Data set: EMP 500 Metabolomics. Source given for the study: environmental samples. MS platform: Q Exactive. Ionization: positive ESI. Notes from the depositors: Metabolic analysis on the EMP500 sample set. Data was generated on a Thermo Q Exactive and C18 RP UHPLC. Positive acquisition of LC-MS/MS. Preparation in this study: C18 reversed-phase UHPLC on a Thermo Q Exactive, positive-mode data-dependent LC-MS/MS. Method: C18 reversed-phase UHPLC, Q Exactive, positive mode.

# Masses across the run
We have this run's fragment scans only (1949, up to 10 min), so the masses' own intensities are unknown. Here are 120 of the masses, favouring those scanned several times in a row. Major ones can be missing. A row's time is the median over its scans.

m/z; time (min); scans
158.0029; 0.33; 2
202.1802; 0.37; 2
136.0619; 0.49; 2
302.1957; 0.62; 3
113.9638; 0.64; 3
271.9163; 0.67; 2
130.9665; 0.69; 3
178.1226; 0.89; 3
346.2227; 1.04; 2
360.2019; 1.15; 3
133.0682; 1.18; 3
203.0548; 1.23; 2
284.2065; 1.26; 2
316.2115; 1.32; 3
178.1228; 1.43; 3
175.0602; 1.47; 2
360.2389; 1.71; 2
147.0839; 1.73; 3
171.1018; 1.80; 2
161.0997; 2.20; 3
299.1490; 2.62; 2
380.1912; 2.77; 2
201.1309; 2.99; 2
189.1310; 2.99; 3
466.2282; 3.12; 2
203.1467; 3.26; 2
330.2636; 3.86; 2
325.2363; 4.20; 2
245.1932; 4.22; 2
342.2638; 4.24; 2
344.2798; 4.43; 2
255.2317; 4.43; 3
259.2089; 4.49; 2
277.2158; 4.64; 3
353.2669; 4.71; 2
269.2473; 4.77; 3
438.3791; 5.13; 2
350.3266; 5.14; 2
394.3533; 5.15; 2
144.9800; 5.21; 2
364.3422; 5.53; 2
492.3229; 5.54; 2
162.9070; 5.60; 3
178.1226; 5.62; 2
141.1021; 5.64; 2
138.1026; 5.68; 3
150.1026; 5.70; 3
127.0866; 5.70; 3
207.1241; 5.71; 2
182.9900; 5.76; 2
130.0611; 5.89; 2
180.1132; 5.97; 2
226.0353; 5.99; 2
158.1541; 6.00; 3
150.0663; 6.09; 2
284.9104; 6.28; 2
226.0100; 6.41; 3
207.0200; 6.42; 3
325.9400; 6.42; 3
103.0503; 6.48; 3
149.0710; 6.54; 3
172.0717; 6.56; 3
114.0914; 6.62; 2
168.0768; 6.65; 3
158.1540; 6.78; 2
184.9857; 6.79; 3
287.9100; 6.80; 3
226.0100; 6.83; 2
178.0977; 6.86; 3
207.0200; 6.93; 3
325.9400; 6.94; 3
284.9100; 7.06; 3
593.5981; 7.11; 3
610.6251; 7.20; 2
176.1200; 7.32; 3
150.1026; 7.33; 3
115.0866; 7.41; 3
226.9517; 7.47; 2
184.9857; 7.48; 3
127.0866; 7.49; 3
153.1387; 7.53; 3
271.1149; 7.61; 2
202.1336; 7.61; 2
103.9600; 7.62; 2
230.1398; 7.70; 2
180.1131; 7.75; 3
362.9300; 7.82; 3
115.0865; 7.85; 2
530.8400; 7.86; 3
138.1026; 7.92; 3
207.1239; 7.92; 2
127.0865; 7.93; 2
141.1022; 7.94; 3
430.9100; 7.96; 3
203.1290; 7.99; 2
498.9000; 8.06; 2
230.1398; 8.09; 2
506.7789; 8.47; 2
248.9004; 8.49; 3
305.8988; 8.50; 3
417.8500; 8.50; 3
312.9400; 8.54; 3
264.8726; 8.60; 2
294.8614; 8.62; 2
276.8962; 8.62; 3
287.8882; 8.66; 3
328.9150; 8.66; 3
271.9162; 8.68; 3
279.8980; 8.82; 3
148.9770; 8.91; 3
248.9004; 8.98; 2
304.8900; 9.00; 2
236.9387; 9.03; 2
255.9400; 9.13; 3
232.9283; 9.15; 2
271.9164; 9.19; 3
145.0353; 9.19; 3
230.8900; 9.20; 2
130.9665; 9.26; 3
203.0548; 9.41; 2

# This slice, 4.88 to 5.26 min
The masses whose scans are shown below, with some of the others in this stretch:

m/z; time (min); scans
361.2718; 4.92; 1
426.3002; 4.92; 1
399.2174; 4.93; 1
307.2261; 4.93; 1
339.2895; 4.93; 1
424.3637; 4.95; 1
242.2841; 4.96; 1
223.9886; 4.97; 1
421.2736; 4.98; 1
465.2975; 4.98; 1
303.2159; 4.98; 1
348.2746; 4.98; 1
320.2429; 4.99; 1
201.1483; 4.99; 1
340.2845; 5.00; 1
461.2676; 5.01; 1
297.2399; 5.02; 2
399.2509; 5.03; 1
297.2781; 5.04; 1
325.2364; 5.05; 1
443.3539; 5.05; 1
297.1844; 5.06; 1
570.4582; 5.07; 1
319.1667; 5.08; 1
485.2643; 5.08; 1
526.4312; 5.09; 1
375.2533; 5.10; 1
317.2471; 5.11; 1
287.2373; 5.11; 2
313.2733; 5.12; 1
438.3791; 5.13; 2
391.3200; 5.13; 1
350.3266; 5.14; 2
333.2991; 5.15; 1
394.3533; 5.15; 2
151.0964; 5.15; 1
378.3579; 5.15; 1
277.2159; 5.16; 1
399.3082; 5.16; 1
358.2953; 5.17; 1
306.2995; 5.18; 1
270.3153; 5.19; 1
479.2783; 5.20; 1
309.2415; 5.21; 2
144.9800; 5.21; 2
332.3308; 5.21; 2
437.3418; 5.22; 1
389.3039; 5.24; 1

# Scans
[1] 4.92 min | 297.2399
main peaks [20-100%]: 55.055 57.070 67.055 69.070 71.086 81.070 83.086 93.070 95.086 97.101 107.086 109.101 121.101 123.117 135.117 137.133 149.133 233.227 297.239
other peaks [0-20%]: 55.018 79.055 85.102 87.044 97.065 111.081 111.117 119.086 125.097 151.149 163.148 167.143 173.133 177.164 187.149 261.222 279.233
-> By mass alone: 97.101 C7H13+, 97.065 C6H9O+, 95.086 C7H11+, 93.070 C7H9+, 87.044 C4H7O2+, 85.102 C6H13+, 83.086 C6H11+, 81.070 C6H9+, 79.055 C6H7+, 71.086 C5H11+, 69.070 C5H9+, 67.055 C5H7+, 57.070 C4H9+, 55.055 C4H7+, 55.018 C3H3O+. No confident formula. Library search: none.

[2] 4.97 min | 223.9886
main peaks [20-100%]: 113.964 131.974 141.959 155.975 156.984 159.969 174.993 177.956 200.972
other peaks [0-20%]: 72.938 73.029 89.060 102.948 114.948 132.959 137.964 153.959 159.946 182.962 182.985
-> Likely inorganic or metal-containing ion.

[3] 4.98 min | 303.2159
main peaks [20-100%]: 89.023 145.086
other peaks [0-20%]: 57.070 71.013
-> Tentatively dibutyl 2-butoxybutanedioate, CCCCOC(=O)CC(OCCCC)C(=O)OCCCC (C16H30O5, [M+H]+).
Candidates for C16H30O5 [M+H]+, with the chance of each:
  60% dibutyl 2-butoxybutanedioate, CCCCOC(=O)CC(OCCCC)C(=O)OCCCC
  9% bis(2-methylpropyl) 2-(2-methylpropoxy)butanedioate, CC(C)COC(=O)CC(OCC(C)C)C(=O)OCC(C)C
  31% not listed
Peak formulas, by exact mass:
  145.086 C7H13O3+
  89.023 C3H5O3+
  71.013 C3H3O2+
  57.070 C4H9+

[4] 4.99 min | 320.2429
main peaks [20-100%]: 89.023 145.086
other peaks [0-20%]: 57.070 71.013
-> Comes out with scan 3, and together they fit one molecule, C16H30O5, as [M+H]+ there and [M+NH4]+ here. That would make the ion C16H34NO5+.
Peak formulas, by exact mass:
  145.086 C7H13O3+
  89.023 C3H5O3+
  71.013 C3H3O2+
  57.070 C4H9+

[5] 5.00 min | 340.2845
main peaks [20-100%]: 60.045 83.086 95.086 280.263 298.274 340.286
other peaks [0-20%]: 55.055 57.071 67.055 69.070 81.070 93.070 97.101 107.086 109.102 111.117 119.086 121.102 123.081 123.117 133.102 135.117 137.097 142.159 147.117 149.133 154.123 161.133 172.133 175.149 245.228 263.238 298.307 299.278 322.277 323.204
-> Likely formula C20H37NO3 ([M+H]+, ion C20H38NO3+). Class: Fatty Acyls.
Peak formulas, by exact mass:
  340.286 precursor
  298.274 C18H36NO2+ (loss of C2H2O)
  280.263 C18H34NO+ (loss of C2H4O2)
  263.238 C18H31O+ (loss of C2H7NO2)
  172.133 C9H18NO2+
  161.133 C12H17+
  154.123 C9H16NO+
  149.133 C11H17+
  147.117 C11H15+
  142.159 C9H20N+
  137.097 C9H13O+
  135.117 C10H15+
  133.102 C10H13+
  123.117 C9H15+
  123.081 C8H11O+
  121.102 C9H13+
  119.086 C9H11+
  111.117 C8H15+
  109.102 C8H13+
  107.086 C8H11+
  97.101 C7H13+
  95.086 C7H11+
  93.070 C7H9+
  83.086 C6H11+
  81.070 C6H9+
  69.070 C5H9+
  67.055 C5H7+
  60.045 C2H6NO+
  57.071 C4H9+
  55.055 C4H7+

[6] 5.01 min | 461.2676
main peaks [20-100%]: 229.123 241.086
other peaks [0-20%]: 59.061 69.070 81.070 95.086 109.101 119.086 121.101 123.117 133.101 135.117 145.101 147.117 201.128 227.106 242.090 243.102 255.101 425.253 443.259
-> Neutral losses: H2O to 443.259. Formula candidates: C30H37O4+ 0.68; C22H41N2O6S+ 0.24. If C30H37O4+: fragments: 443.259 C30H35O3+, 255.101 C16H15O3+, 243.102 C15H15O3+, 241.086 C15H13O3+, 229.123 C15H17O2+, 201.128 C14H17O+, 123.117 C9H15+, 119.086 C9H11+, 109.101 C8H13+, 95.086 C7H11+, 81.070 C6H9+, 69.070 C5H9+. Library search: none.

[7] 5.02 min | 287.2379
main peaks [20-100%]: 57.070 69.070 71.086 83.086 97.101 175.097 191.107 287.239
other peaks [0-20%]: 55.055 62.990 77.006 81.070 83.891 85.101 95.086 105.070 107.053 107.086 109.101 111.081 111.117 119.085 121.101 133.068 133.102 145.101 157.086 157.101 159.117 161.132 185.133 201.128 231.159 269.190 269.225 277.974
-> Formula candidates: C20H31O+ 0.73. If C20H31O+: assigned ions: 201.128 C14H17O+, 185.133 C14H17+, 161.132 C12H17+, 159.117 C12H15+, 157.101 C12H13+, 145.101 C11H13+, 133.102 C10H13+, 121.101 C9H13+, 119.085 C9H11+, 111.117 C8H15+, 111.081 C7H11O+, 109.101 C8H13+, 107.086 C8H11+, 105.070 C8H9+, 97.101 C7H13+, 95.086 C7H11+, 85.101 C6H13+, 83.086 C6H11+, 81.070 C6H9+, 71.086 C5H11+, 69.070 C5H9+, 57.070 C4H9+, 55.055 C4H7+. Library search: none.

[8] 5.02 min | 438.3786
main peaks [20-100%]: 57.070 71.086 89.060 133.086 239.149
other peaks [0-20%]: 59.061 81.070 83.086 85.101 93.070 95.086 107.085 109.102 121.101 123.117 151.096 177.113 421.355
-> Likely formula C23H48O6 ([M+NH4]+, ion C23H52NO6+). Class: Organooxygen compounds.
Peak formulas, by exact mass:
  421.355 C23H49O6+ (loss of NH3)
  239.149 C10H23O6+
  121.101 C9H13+
  109.102 C8H13+
  95.086 C7H11+
  85.101 C6H13+
  83.086 C6H11+
  71.086 C5H11+
  57.070 C4H9+

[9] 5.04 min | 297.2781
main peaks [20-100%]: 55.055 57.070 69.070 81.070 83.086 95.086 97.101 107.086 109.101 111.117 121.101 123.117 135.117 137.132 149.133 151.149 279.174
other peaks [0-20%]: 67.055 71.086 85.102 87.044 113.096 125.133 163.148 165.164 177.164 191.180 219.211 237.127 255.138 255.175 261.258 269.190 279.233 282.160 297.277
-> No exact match. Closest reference: FA 22:1 ([M+H]+ 339.3258), shifted by -42.0470 (-C3H6). So [M+H]+ of C19H36O2. Suggests C3H6 fewer (shorter chain). The link is tentative.
Peak formulas, by exact mass:
  297.277 precursor
  261.258 C19H33+ (loss of 2 H2O)
  219.211 C16H27+
  165.164 C12H21+
  163.148 C12H19+
  151.149 C11H19+
  149.133 C11H17+
  137.132 C10H17+
  135.117 C10H15+
  125.133 C9H17+
  123.117 C9H15+
  121.101 C9H13+
  113.096 C7H13O+
  111.117 C8H15+
  109.101 C8H13+
  107.086 C8H11+
  97.101 C7H13+
  95.086 C7H11+
  85.102 C6H13+
  83.086 C6H11+
  81.070 C6H9+
  71.086 C5H11+
  69.070 C5H9+
  67.055 C5H7+
  57.070 C4H9+
  55.055 C4H7+

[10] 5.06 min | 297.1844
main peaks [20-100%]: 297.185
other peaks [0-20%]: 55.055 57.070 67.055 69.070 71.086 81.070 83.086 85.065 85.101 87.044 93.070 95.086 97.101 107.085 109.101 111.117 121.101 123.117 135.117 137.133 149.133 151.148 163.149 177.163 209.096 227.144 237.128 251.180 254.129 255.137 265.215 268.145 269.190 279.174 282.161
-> Ion formula C20H25O2+; adduct and structure open.
Peak formulas, by exact mass:
  297.185 precursor
  282.161 C19H22O2+•
  279.174 C20H23O+ (loss of H2O)
  269.190 C19H25O+ (loss of CO)
  268.145 C18H20O2+•
  255.137 C17H19O2+ (loss of C3H6)
  254.129 C17H18O2+•
  251.180 C19H23+ (loss of CH2O2)
  237.128 C17H17O+ (loss of C3H8O)
  227.144 C16H19O+ (loss of C4H6O)
  209.096 C15H13O+ (loss of C5H12O)
  177.163 C13H21+
  163.149 C12H19+
  151.148 C11H19+
  149.133 C11H17+
  137.133 C10H17+
  135.117 C10H15+
  123.117 C9H15+
  121.101 C9H13+
  111.117 C8H15+
  109.101 C8H13+
  107.085 C8H11+
  97.101 C7H13+
  95.086 C7H11+
  93.070 C7H9+
  87.044 C4H7O2+
  85.101 C6H13+
  85.065 C5H9O+
  83.086 C6H11+
  81.070 C6H9+
  71.086 C5H11+
  69.070 C5H9+
  67.055 C5H7+
  57.070 C4H9+
  55.055 C4H7+

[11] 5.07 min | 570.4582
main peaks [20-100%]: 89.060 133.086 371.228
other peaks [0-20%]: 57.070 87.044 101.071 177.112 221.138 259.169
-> Likely formula C29H60O9 ([M+NH4]+, ion C29H64NO9+). Class: Organooxygen compounds.
Candidates for C29H60O9 [M+NH4]+, with the chance of each:
  26% CCCCCCCCCCCC(C)OCCOCCOCCOCCOCCOCCOCCOCCO
  14% CCCCCCCCCCCCCOCCOCCOCCOCCOCCOCCOCCOCCO
  4% CCCCCCCCCCC(CC)OCCOCCOCCOCCOCCOCCOCCOCCO (in silico)
  3% CCCCCCC(CCCCCC)OCCOCCOCCOCCOCCOCCOCCOCCO (in silico)
  53% not listed
Peak formulas, by exact mass:
  371.228 C16H35O9+
  259.169 C17H23O2+
  177.112 C8H17O4+
  133.086 C6H13O3+
  89.060 C4H9O2+

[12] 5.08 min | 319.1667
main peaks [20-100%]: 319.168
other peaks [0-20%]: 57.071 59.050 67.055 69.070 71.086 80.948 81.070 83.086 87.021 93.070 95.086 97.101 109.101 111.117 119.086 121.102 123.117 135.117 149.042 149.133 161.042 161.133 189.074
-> Ion formula C20H24NaO2+; adduct and structure open. Another ion of the same compound would help confirm this.
Peak formulas, by exact mass:
  319.168 precursor
  161.133 C12H17+
  149.133 C11H17+
  135.117 C10H15+
  123.117 C9H15+
  121.102 C9H13+
  119.086 C9H11+
  111.117 C8H15+
  109.101 C8H13+
  97.101 C7H13+
  95.086 C7H11+
  93.070 C7H9+
  83.086 C6H11+
  81.070 C6H9+
  71.086 C5H11+
  69.070 C5H9+
  67.055 C5H7+
  59.050 C3H7O+
  57.071 C4H9+

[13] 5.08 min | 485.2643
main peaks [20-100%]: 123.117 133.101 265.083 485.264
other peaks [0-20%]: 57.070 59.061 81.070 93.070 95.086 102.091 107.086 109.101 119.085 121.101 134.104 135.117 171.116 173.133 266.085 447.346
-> Best ion formula, uncertain: C27H42KO5+. Another ion of the same compound would help confirm this.
Peak formulas, by exact mass:
  485.264 precursor
  265.083 C12H18KO4+
  133.101 C10H13+
  123.117 C9H15+
  121.101 C9H13+
  119.085 C9H11+
  109.101 C8H13+
  107.086 C8H11+
  95.086 C7H11+
  81.070 C6H9+

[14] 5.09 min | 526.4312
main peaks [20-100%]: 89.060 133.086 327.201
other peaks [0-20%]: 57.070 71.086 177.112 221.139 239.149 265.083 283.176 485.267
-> Likely formula C27H56O8 ([M+NH4]+, ion C27H60NO8+). Class: Organooxygen compounds.
Candidates for C27H56O8 [M+NH4]+, with the chance of each:
  19% CCCCCCCCCCCCCOCCOCCOCCOCCOCCOCCOCCO
  10% CCCCCCCCCCCC(C)OCCOCCOCCOCCOCCOCCOCCO (in silico)
  71% not listed
Peak formulas, by exact mass:
  327.201 C14H31O8+
  283.176 C12H27O7+
  239.149 C10H23O6+
  71.086 C5H11+
  57.070 C4H9+

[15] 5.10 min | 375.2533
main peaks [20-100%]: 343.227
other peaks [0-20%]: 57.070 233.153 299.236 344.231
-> Likely formula C23H34O4 ([M+H]+, ion C23H35O4+). Class: Organooxygen compounds.
Candidates for C23H34O4 [M+H]+, with the chance of each:
  10% COC(=O)C1CCCCC1C(=O)c1cc(C(C)(C)C)c(O)c(C(C)(C)C)c1 (in silico)
  90% not listed
Peak formulas, by exact mass:
  343.227 C22H31O3+ (loss of CH4O)
  299.236 C21H31O+ (loss of C2H4O3)
  233.153 C15H21O2+

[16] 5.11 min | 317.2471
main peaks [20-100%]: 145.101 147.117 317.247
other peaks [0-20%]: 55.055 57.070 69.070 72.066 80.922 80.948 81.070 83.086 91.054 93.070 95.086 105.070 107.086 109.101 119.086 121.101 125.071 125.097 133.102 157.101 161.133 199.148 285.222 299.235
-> Likely formula C21H32O2 ([M+H]+, ion C21H33O2+).
Peak formulas, by exact mass:
  317.247 precursor
  285.222 C20H29O+ (loss of CH4O)
  199.148 C15H19+
  157.101 C12H13+
  147.117 C11H15+
  145.101 C11H13+
  133.102 C10H13+
  125.097 C8H13O+
  121.101 C9H13+
  119.086 C9H11+
  109.101 C8H13+
  107.086 C8H11+
  105.070 C8H9+
  95.086 C7H11+
  93.070 C7H9+
  91.054 C7H7+
  83.086 C6H11+
  81.070 C6H9+
  69.070 C5H9+
  57.070 C4H9+
  55.055 C4H7+

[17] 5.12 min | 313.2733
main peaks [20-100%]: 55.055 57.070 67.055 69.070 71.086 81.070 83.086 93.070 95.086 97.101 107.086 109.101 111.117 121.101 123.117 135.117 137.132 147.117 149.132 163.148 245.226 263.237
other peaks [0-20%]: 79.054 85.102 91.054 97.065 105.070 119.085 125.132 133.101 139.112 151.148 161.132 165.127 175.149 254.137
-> Ion formula C19H37O3+; adduct and structure open. Class: Fatty Acyls.
Peak formulas, by exact mass:
  263.237 C18H31O+
  245.226 C18H29+
  165.127 C11H17O+
  163.148 C12H19+
  161.132 C12H17+
  151.148 C11H19+
  149.132 C11H17+
  147.117 C11H15+
  139.112 C9H15O+
  137.132 C10H17+
  135.117 C10H15+
  133.101 C10H13+
  125.132 C9H17+
  123.117 C9H15+
  121.101 C9H13+
  119.085 C9H11+
  111.117 C8H15+
  109.101 C8H13+
  107.086 C8H11+
  105.070 C8H9+
  97.101 C7H13+
  97.065 C6H9O+
  95.086 C7H11+
  93.070 C7H9+
  91.054 C7H7+
  85.102 C6H13+
  83.086 C6H11+
  81.070 C6H9+
  79.054 C6H7+
  71.086 C5H11+
  69.070 C5H9+
  67.055 C5H7+
  57.070 C4H9+
  55.055 C4H7+

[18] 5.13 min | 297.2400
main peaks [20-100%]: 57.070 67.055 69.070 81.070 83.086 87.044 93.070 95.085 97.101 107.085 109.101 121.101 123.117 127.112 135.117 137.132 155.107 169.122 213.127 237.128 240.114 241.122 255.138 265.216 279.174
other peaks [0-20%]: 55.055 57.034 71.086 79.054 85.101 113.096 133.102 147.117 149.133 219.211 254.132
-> By mass alone: 97.101 C7H13+, 95.085 C7H11+, 93.070 C7H9+, 87.044 C4H7O2+, 85.101 C6H13+, 83.086 C6H11+, 81.070 C6H9+, 79.054 C6H7+, 71.086 C5H11+, 69.070 C5H9+, 67.055 C5H7+, 57.070 C4H9+, 57.034 C3H5O+, 55.055 C4H7+. No confident formula. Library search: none.

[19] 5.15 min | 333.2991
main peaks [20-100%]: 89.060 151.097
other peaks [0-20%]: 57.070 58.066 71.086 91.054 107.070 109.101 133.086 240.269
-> [M+H]+ of C19H40O4; a weak lead is 2-[2-(2-tridecoxyethoxy)ethoxy]ethanol, CCCCCCCCCCCCCOCCOCCOCCO or something close to it. Class: Organooxygen compounds.
Peak formulas, by exact mass:
  151.097 C6H15O4+
  107.070 C4H11O3+
  91.054 C7H7+
  71.086 C5H11+
  57.070 C4H9+

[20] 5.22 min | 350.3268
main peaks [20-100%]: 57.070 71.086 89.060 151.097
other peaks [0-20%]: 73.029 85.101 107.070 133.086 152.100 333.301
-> Appears at about the same time as scan 19, and the two masses fit one molecule, C19H40O4, as [M+H]+ there and [M+NH4]+ here. [M+NH4]+ of C19H40O4; a weak lead is 2-[2-(2-tridecoxyethoxy)ethoxy]ethanol, CCCCCCCCCCCCCOCCOCCOCCO or something close to it. Class: Organooxygen compounds.
Peak formulas, by exact mass:
  333.301 C19H41O4+ (loss of NH3)
  151.097 C6H15O4+
  107.070 C4H11O3+
  85.101 C6H13+
  73.029 C3H5O2+
  71.086 C5H11+
  57.070 C4H9+

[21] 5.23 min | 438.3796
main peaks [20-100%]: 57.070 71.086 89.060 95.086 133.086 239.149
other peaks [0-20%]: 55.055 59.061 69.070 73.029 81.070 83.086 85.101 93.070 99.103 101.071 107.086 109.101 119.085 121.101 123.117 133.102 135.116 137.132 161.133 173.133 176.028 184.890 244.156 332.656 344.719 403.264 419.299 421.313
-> Likely formula C23H48O6 ([M+NH4]+, ion C23H52NO6+). Class: Organooxygen compounds. This scan alone may not settle the call.
Candidates for C23H48O6 [M+NH4]+, with the chance of each:
  29% 2-[2-[2-[2-(2-tridecoxyethoxy)ethoxy]ethoxy]ethoxy]ethanol, CCCCCCCCCCCCCOCCOCCOCCOCCOCCO
  71% not listed
Peak formulas, by exact mass:
  239.149 C10H23O6+
  173.133 C13H17+
  161.133 C12H17+
  137.132 C10H17+
  135.116 C10H15+
  133.102 C10H13+
  123.117 C9H15+
  121.101 C9H13+
  119.085 C9H11+
  109.101 C8H13+
  107.086 C8H11+
  95.086 C7H11+
  93.070 C7H9+
  85.101 C6H13+
  83.086 C6H11+
  81.070 C6H9+
  73.029 C3H5O2+
  71.086 C5H11+
  69.070 C5H9+
  57.070 C4H9+
  55.055 C4H7+

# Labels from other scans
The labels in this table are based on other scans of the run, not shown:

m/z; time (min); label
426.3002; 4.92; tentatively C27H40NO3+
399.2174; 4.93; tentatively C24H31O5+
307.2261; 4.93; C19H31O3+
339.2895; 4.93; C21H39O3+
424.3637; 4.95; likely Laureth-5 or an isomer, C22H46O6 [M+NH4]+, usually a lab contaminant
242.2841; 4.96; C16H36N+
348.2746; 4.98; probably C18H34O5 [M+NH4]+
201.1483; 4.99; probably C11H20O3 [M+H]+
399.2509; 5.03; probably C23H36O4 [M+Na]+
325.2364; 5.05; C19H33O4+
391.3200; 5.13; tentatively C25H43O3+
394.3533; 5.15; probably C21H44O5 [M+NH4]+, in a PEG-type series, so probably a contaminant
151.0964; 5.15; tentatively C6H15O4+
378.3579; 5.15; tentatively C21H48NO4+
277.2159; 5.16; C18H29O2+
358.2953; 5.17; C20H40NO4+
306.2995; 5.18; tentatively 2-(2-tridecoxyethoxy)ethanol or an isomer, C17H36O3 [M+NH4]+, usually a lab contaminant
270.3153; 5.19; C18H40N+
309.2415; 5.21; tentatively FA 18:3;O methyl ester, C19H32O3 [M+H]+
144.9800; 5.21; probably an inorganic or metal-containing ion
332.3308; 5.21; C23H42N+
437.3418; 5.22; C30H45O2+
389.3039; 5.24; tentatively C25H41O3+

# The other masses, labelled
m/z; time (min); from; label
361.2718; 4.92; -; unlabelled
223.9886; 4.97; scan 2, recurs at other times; probably an inorganic or metal-containing ion (perhaps background, or a peak's tail)
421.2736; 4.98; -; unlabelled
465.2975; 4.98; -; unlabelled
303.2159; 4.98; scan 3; tentatively dibutyl 2-butoxybutanedioate, C16H30O5 [M+H]+, usually a lab contaminant
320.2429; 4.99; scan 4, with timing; probably [M+NH4]+ of the molecule that gives 303.2159 (tentatively dibutyl 2-butoxybutanedioate), usually a lab contaminant
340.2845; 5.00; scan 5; probably C20H37NO3 [M+H]+
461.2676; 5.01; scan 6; unlabelled
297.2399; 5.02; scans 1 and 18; unlabelled
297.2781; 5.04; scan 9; probably C19H36O2 [M+H]+
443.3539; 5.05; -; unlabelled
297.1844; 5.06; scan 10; C20H25O2+
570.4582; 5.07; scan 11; probably C29H60O9 [M+NH4]+, in a PEG-type series, so probably a contaminant
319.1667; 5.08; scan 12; probably C20H24NaO2+
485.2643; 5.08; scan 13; tentatively C27H42KO5+
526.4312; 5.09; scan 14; probably C27H56O8 [M+NH4]+, in a PEG-type series, so probably a contaminant
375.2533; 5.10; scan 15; probably C23H34O4 [M+H]+
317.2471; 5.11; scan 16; probably C21H32O2 [M+H]+
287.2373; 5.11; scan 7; unlabelled
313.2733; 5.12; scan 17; C19H37O3+
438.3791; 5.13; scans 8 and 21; probably C23H48O6 [M+NH4]+, in a PEG-type series, so probably a contaminant
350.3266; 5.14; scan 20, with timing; probably [M+NH4]+ of the molecule that gives 333.2991 (tentatively 2-[2-(2-tridecoxyethoxy)ethoxy]ethanol or an isomer), usually a lab contaminant
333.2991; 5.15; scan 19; tentatively 2-[2-(2-tridecoxyethoxy)ethoxy]ethanol or an isomer, C19H40O4 [M+H]+, usually a lab contaminant
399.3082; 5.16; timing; probably [M+Na]+ of the molecule that gives 394.3533 (C21H44O5), in a PEG-type series, so probably a contaminant
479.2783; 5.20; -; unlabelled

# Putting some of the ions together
- At 4.98 min, 2 masses probably come from one molecule, tentatively dibutyl 2-butoxybutanedioate (C16H30O5), usually a lab contaminant: 303.2159 [M+H]+ and 320.2429 [M+NH4]+.
- At 5.15 min, 2 masses probably come from one molecule, tentatively 2-[2-(2-tridecoxyethoxy)ethoxy]ethanol or an isomer (C19H40O4), usually a lab contaminant: 333.2991 [M+H]+ and 350.3266 [M+NH4]+.
- At 5.15 min, 2 masses probably come from one molecule, C21H44O5, in a PEG-type series, so probably a contaminant: 394.3533 [M+NH4]+ and 399.3082 [M+Na]+.